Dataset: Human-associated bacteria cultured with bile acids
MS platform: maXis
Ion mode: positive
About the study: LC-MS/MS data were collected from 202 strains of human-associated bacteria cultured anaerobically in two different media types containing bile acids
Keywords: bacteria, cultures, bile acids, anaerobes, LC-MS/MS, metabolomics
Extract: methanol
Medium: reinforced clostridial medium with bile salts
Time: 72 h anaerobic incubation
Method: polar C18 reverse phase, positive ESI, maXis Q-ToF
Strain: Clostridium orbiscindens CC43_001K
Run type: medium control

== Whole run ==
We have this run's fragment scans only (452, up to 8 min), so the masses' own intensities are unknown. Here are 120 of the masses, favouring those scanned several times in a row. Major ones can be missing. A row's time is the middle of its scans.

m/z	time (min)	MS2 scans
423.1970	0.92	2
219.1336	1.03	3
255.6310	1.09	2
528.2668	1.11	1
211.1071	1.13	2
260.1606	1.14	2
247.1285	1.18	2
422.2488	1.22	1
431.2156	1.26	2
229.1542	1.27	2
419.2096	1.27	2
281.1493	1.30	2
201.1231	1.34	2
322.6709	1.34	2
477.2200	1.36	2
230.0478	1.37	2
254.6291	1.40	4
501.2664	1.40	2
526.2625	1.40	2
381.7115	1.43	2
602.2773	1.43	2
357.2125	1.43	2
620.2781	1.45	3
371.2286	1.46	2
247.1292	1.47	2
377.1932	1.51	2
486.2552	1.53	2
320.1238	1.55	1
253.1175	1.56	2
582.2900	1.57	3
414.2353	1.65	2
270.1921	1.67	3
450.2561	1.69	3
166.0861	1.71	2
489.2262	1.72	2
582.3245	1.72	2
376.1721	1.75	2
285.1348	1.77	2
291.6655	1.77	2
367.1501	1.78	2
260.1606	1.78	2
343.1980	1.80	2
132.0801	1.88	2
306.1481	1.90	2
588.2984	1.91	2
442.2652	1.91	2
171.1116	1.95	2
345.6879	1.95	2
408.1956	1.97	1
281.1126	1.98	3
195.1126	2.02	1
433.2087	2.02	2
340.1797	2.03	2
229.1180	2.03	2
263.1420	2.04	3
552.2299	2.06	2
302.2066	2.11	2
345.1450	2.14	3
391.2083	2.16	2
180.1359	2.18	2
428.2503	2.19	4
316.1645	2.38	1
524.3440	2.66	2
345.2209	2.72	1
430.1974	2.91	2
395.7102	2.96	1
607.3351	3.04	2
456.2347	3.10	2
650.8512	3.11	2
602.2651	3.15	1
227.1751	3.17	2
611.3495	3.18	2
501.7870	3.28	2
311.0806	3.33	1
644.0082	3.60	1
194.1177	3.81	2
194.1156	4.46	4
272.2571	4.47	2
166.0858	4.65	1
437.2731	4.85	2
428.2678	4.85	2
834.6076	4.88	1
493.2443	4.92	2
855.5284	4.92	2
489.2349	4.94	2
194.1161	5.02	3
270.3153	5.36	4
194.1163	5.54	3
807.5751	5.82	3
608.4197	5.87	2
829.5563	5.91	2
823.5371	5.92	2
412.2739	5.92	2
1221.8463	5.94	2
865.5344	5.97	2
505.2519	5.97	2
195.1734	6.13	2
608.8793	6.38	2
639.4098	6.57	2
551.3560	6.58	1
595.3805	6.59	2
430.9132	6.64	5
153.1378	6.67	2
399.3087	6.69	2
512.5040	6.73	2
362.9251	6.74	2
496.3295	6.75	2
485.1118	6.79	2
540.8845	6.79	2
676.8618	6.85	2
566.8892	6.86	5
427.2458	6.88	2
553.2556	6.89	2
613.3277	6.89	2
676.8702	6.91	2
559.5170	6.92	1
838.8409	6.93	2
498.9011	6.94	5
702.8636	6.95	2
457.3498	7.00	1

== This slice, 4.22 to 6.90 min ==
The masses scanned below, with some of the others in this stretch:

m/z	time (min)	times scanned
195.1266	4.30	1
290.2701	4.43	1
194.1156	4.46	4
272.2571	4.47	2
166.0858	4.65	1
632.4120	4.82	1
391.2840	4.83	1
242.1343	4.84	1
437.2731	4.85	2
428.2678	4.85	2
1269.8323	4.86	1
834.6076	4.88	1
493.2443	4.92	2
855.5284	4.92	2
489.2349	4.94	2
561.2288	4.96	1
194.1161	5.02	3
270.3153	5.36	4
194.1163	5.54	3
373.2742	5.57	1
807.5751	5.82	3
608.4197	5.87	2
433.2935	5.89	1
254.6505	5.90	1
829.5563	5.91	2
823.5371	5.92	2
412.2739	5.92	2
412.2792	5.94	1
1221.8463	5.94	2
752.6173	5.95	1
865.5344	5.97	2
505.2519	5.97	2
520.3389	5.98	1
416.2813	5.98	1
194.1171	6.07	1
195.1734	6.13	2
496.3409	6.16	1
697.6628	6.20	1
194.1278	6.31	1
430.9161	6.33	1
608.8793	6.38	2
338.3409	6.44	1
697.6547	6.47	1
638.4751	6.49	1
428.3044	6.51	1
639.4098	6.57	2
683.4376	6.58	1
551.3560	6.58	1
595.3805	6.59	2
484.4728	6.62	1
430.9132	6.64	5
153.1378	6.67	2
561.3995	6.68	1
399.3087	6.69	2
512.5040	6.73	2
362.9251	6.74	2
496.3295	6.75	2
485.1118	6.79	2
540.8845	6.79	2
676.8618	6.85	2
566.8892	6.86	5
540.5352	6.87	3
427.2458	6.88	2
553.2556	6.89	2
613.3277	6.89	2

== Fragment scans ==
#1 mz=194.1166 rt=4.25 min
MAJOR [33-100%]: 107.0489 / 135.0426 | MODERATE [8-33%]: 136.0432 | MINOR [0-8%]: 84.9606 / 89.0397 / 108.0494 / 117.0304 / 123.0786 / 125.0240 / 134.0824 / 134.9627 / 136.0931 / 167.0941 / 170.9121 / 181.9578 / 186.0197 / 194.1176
Best ion formula, uncertain: C11H16NO2+. A better scan would help confirm this.

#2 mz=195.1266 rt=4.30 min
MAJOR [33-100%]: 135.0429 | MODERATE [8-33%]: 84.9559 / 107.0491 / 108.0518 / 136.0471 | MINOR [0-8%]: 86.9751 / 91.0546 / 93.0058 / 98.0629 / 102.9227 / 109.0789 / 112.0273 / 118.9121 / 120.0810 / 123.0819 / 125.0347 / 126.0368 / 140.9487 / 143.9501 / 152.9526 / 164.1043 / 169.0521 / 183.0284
Fragments with one fitting formula: 120.0810 C8H10N+.

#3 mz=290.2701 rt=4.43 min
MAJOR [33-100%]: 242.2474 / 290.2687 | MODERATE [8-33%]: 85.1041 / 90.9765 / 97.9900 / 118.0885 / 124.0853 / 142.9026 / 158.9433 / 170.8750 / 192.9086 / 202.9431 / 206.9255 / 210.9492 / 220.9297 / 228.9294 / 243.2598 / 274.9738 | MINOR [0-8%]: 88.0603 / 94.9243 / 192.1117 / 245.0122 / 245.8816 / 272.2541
Ion formula C16H36NO3+; adduct and structure open. A better scan would help confirm this.

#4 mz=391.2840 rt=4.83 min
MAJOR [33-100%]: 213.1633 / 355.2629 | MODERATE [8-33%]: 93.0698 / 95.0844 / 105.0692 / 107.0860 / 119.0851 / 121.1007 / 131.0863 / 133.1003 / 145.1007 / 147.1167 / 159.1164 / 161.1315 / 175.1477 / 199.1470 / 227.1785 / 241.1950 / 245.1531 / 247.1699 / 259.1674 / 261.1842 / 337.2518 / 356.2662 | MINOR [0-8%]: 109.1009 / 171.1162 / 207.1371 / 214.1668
Neutral formula C24H40O5 ([M+H-H2O]+); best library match cholic acid, SMILES CC(CCC(=O)O)C1CCC2C3C(O)CC4CC(O)CCC4(C)C3CC(O)C12C. (Lipids and lipid-like molecules > Steroids and steroid derivatives).
Annotated peaks:
  m/z 105.0692 C8H9+
  m/z 107.0860 C8H11+
  m/z 109.1009 C8H13+
  m/z 119.0851 C9H11+
  m/z 121.1007 C9H13+
  m/z 131.0863 C10H11+
  m/z 133.1003 C10H13+
  m/z 145.1007 C11H13+
  m/z 147.1167 C11H15+
  m/z 159.1164 C12H15+
  m/z 161.1315 C12H17+
  m/z 171.1162 C13H15+
  m/z 175.1477 C13H19+
  m/z 199.1470 C15H19+
  m/z 207.1371 C13H19O2+
  m/z 213.1633 C16H21+
  m/z 227.1785 C17H23+
  m/z 241.1950 C18H25+
  m/z 245.1531 C16H21O2+
  m/z 247.1699 C16H23O2+
  m/z 261.1842 C17H25O2+
  m/z 337.2518 C24H33O+ (loss of 3 H2O)
  m/z 355.2629 C24H35O2+ (loss of 2 H2O)

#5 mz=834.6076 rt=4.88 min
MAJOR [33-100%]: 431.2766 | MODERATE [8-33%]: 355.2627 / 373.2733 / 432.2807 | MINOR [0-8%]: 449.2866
Best ion formula, uncertain: C48H84NO10+.
Annotated peaks:
  m/z 355.2627 C24H35O2+
  m/z 373.2733 C24H37O3+
  m/z 431.2766 C26H39O5+

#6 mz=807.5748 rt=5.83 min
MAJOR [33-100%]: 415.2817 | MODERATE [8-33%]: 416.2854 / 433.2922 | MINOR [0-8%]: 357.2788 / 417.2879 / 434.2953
Ion formula C48H80NaO8+; adduct and structure open.
Annotated peaks:
  m/z 415.2817 C24H40NaO4+

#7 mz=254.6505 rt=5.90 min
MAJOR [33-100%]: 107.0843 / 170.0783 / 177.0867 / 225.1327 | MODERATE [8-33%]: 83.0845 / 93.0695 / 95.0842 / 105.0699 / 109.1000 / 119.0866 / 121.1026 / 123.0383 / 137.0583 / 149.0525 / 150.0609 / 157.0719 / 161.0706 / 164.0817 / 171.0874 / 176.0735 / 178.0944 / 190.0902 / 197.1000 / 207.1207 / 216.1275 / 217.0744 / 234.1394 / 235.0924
No confident match or formula.

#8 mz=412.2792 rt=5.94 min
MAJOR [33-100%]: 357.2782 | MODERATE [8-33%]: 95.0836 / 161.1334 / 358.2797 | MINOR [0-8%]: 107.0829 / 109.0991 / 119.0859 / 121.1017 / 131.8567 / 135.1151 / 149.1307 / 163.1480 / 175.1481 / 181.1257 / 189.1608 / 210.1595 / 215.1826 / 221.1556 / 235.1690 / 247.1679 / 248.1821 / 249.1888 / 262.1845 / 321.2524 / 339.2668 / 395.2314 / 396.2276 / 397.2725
Fragments with one fitting formula: 163.1480 C12H19+, 161.1334 C12H17+.

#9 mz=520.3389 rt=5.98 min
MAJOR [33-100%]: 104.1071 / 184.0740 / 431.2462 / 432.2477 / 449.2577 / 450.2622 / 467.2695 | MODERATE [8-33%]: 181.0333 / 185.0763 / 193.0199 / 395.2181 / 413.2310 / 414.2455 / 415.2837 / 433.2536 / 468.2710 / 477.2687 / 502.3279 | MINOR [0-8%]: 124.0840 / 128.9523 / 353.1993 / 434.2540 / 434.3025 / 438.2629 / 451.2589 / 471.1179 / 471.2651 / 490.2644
Fragments are those of a lysophosphatidylcholine. Mass fits LPC 18:2, C26H50NO7P, as [M+H]+.
Annotated peaks:
  m/z 104.1071 C5H14NO+
  m/z 184.0740 C5H15NO4P+
  m/z 395.2181 C18H36O7P+
  m/z 434.3025 C22H45NO5P+ (loss of C4H6O2)
  m/z 438.2629 C20H41NO7P+ (loss of C6H10)
  m/z 502.3279 C26H49NO6P+ (loss of H2O)

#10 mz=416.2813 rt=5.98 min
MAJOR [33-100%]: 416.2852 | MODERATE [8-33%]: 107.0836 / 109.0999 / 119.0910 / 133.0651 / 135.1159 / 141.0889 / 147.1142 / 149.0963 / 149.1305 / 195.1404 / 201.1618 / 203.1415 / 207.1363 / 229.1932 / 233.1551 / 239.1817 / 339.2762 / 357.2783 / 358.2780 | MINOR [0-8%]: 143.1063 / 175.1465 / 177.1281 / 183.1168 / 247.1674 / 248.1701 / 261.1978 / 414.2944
Fragments with one fitting formula: 149.0963 C10H13O+, 135.1159 C10H15+.

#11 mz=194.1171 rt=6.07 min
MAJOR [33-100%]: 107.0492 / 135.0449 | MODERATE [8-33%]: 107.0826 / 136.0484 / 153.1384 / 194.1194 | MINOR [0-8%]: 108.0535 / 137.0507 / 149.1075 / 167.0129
Ion formula C11H16NO2+; adduct and structure open. A better scan would help confirm this.
Annotated peaks:
  m/z 107.0492 C7H7O+ (loss of C4H9NO)
  m/z 135.0449 C8H7O2+ (loss of C3H9N)
  m/z 194.1194 precursor

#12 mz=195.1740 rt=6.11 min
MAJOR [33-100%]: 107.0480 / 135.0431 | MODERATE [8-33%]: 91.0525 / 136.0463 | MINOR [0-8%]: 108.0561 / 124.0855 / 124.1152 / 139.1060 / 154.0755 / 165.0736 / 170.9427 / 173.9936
Ion formula C13H23O+; adduct and structure open. A better scan would help confirm this. Much of the strong signal is not assigned to this ion.

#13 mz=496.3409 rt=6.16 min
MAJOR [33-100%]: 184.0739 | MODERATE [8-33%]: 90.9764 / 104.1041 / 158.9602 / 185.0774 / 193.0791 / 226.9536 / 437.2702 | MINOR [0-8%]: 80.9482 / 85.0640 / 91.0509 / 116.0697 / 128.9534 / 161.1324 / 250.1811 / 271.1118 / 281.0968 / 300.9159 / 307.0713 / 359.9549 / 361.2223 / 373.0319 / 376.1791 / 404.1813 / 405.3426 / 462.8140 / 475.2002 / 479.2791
Ion formula C24H51NO7P+; adduct and structure open.

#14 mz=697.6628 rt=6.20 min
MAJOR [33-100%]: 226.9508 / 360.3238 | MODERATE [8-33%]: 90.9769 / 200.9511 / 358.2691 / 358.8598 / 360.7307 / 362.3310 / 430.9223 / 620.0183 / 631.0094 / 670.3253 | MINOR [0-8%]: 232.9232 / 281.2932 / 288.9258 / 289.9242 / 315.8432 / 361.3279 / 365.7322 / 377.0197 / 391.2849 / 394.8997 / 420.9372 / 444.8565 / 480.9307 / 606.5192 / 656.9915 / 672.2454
Best ion formula, uncertain: C44H86N2NaO2+. A better scan would help confirm this.
Annotated peaks:
  m/z 360.3238 C22H43NNaO+

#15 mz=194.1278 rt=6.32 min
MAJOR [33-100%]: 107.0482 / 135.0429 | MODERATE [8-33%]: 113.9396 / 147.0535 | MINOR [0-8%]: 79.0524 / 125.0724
Tentative formulas, best first: C10H16N3O+, score 0.11.

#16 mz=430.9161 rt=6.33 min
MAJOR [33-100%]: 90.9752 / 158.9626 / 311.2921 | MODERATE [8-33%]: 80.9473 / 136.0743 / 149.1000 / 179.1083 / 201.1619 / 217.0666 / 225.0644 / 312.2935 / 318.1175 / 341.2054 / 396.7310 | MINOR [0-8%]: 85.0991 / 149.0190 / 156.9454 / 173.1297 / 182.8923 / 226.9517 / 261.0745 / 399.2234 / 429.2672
Likely salt cluster ion. A better scan would help confirm this.

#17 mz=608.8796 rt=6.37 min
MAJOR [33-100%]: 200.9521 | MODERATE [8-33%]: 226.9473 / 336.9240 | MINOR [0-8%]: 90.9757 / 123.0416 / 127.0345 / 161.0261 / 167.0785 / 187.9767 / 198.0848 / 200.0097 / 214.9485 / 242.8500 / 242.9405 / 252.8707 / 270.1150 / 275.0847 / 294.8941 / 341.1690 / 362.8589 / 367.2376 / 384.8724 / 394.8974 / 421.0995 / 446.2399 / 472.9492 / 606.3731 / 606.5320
Likely inorganic or metal-containing ion. A better scan would help confirm this.

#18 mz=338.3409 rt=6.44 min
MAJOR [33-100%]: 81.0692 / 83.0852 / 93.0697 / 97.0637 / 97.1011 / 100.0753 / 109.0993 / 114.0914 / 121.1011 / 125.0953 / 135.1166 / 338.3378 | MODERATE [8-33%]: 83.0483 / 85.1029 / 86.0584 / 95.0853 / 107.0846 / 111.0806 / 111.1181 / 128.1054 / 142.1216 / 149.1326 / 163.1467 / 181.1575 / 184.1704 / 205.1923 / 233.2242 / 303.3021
C22H44NO+; most likely C22H43NO as [M+H]+. No structure assigned. Class: Fatty Acyls.
Annotated peaks:
  m/z 81.0692 C6H9+
  m/z 83.0483 C5H7O+
  m/z 83.0852 C6H11+
  m/z 93.0697 C7H9+
  m/z 95.0853 C7H11+
  m/z 97.1011 C7H13+
  m/z 100.0753 C5H10NO+
  m/z 107.0846 C8H11+
  m/z 111.0806 C7H11O+
  m/z 114.0914 C6H12NO+
  m/z 121.1011 C9H13+
  m/z 125.0953 C8H13O+
  m/z 135.1166 C10H15+
  m/z 142.1216 C8H16NO+
  m/z 149.1326 C11H17+
  m/z 184.1704 C11H22NO+
  m/z 338.3378 precursor

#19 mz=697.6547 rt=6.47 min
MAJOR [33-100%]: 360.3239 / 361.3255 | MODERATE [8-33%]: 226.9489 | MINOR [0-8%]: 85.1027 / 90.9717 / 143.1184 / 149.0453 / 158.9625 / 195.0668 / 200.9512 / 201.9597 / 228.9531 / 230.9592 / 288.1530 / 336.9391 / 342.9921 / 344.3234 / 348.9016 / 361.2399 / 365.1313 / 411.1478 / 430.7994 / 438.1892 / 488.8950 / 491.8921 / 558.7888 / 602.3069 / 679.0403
Comes out with scan 18, and the two masses fit one molecule, C22H43NO, as [M+H]+ there and [2M+Na]+ here. That would make the ion C44H86N2NaO2+.
Annotated peaks:
  m/z 143.1184 C7H15N2O+

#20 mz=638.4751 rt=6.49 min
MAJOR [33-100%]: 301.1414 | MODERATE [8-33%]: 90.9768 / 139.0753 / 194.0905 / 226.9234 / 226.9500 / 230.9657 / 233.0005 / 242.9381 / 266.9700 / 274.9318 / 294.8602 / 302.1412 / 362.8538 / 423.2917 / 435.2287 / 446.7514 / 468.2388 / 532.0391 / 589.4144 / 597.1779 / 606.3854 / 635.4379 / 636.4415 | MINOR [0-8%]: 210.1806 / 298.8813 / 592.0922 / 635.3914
Best ion formula, uncertain: C33H69NO8P+. A better scan would help confirm this. Much of the strong signal is not assigned to this ion.

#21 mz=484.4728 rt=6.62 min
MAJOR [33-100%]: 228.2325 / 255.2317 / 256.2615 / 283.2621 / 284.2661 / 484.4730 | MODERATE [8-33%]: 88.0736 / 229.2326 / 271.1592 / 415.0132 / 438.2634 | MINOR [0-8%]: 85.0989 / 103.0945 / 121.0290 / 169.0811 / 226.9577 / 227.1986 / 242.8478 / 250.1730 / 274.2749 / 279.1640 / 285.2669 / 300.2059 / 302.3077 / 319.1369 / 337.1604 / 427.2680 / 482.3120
Ion formula C30H62NO3+; adduct and structure open. A better scan would help confirm this.
Annotated peaks:
  m/z 228.2325 C14H30NO+
  m/z 255.2317 C16H31O2+
  m/z 274.2749 C16H36NO2+
  m/z 283.2621 C18H35O2+
  m/z 484.4730 precursor

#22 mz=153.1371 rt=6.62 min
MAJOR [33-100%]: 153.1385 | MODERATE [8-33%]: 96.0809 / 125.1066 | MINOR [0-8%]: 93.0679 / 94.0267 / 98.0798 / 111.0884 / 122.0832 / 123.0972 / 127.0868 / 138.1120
Losses from the precursor: C2H4 to 125.1066. Fragments with one fitting formula: 125.1066 C7H13N2+, 96.0809 C6H10N+.

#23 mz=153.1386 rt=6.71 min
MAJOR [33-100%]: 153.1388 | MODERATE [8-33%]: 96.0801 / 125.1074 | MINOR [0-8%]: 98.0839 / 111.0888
Ion formula C9H17N2+; adduct and structure open. Class: Azepanes.
Annotated peaks:
  m/z 96.0801 C6H10N+ (loss of C3H7N)
  m/z 125.1074 C7H13N2+ (loss of C2H4)
  m/z 153.1388 precursor

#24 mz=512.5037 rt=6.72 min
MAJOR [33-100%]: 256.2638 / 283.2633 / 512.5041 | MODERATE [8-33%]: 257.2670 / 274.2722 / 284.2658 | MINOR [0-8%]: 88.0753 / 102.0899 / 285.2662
Ion formula C32H66NO3+; adduct and structure open.
Annotated peaks:
  m/z 88.0753 C4H10NO+
  m/z 256.2638 C16H34NO+
  m/z 283.2633 C18H35O2+
  m/z 512.5041 precursor

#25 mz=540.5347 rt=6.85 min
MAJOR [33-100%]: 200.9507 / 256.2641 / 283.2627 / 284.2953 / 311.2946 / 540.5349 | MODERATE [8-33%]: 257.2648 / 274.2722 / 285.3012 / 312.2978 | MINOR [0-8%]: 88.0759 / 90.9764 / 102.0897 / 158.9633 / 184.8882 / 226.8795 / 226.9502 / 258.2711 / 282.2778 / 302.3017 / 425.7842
Ion formula C34H70NO3+; adduct and structure open.
Annotated peaks:
  m/z 88.0759 C4H10NO+
  m/z 256.2641 C16H34NO+
  m/z 283.2627 C18H35O2+
  m/z 284.2953 C18H38NO+
  m/z 311.2946 C20H39O2+
  m/z 540.5349 precursor

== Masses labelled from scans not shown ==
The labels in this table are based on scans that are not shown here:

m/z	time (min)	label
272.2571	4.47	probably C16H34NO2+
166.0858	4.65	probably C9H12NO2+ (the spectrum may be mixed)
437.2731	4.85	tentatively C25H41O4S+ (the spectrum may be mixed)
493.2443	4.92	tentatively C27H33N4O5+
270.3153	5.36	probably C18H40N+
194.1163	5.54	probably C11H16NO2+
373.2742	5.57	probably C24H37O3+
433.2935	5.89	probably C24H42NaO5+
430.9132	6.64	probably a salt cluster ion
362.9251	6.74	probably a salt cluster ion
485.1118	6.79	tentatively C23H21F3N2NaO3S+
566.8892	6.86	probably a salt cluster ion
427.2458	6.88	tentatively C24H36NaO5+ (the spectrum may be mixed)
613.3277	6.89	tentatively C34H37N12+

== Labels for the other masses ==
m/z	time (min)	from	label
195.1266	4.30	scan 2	no label
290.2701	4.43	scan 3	probably C16H36NO3+
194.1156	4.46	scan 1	tentatively C11H16NO2+
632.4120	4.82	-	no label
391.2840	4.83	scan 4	putatively cholic acid, C24H40O5 [M+H-H2O]+
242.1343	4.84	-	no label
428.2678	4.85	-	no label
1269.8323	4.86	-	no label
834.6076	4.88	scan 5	tentatively C48H84NO10+
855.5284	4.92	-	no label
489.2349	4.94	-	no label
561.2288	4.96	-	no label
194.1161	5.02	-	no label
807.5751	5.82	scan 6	C48H80NaO8+
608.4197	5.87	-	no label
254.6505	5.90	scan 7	no label
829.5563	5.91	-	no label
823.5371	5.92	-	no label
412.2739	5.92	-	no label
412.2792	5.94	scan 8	no label
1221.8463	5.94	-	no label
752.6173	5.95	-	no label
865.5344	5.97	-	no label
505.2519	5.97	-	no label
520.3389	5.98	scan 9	LPC 18:2, C26H50NO7P [M+H]+
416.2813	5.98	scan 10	no label
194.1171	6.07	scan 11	probably C11H16NO2+
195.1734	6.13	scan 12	probably C13H23O+ (the spectrum may be mixed)
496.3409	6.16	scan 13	probably C24H51NO7P+
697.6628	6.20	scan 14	tentatively C44H86N2NaO2+
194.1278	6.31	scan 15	no label
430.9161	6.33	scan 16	probably a salt cluster ion
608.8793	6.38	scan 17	probably an inorganic or metal-containing ion
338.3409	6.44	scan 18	probably C22H43NO [M+H]+
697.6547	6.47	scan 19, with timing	probably [2M+Na]+ of the molecule that gives 338.3409 (C22H43NO)
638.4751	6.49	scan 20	tentatively C33H69NO8P+ (the spectrum may be mixed)
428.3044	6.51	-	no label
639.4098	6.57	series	probably an ethoxylated polymer, one of a series 44.026 Da apart in neutral mass
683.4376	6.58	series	probably an ethoxylated polymer, one of a series 44.026 Da apart in neutral mass
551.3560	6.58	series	probably an ethoxylated polymer, one of a series 44.026 Da apart in neutral mass
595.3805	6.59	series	probably an ethoxylated polymer, one of a series 44.026 Da apart in neutral mass
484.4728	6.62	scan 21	probably C30H62NO3+
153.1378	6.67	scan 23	C9H17N2+
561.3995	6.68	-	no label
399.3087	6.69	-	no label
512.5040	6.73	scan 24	C32H66NO3+
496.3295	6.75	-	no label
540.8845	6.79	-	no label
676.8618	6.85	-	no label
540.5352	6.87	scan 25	C34H70NO3+
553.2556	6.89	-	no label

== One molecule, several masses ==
- At 6.44 min, 2 masses probably come from one molecule, C22H43NO: 338.3409 [M+H]+ and 697.6547 [2M+Na]+.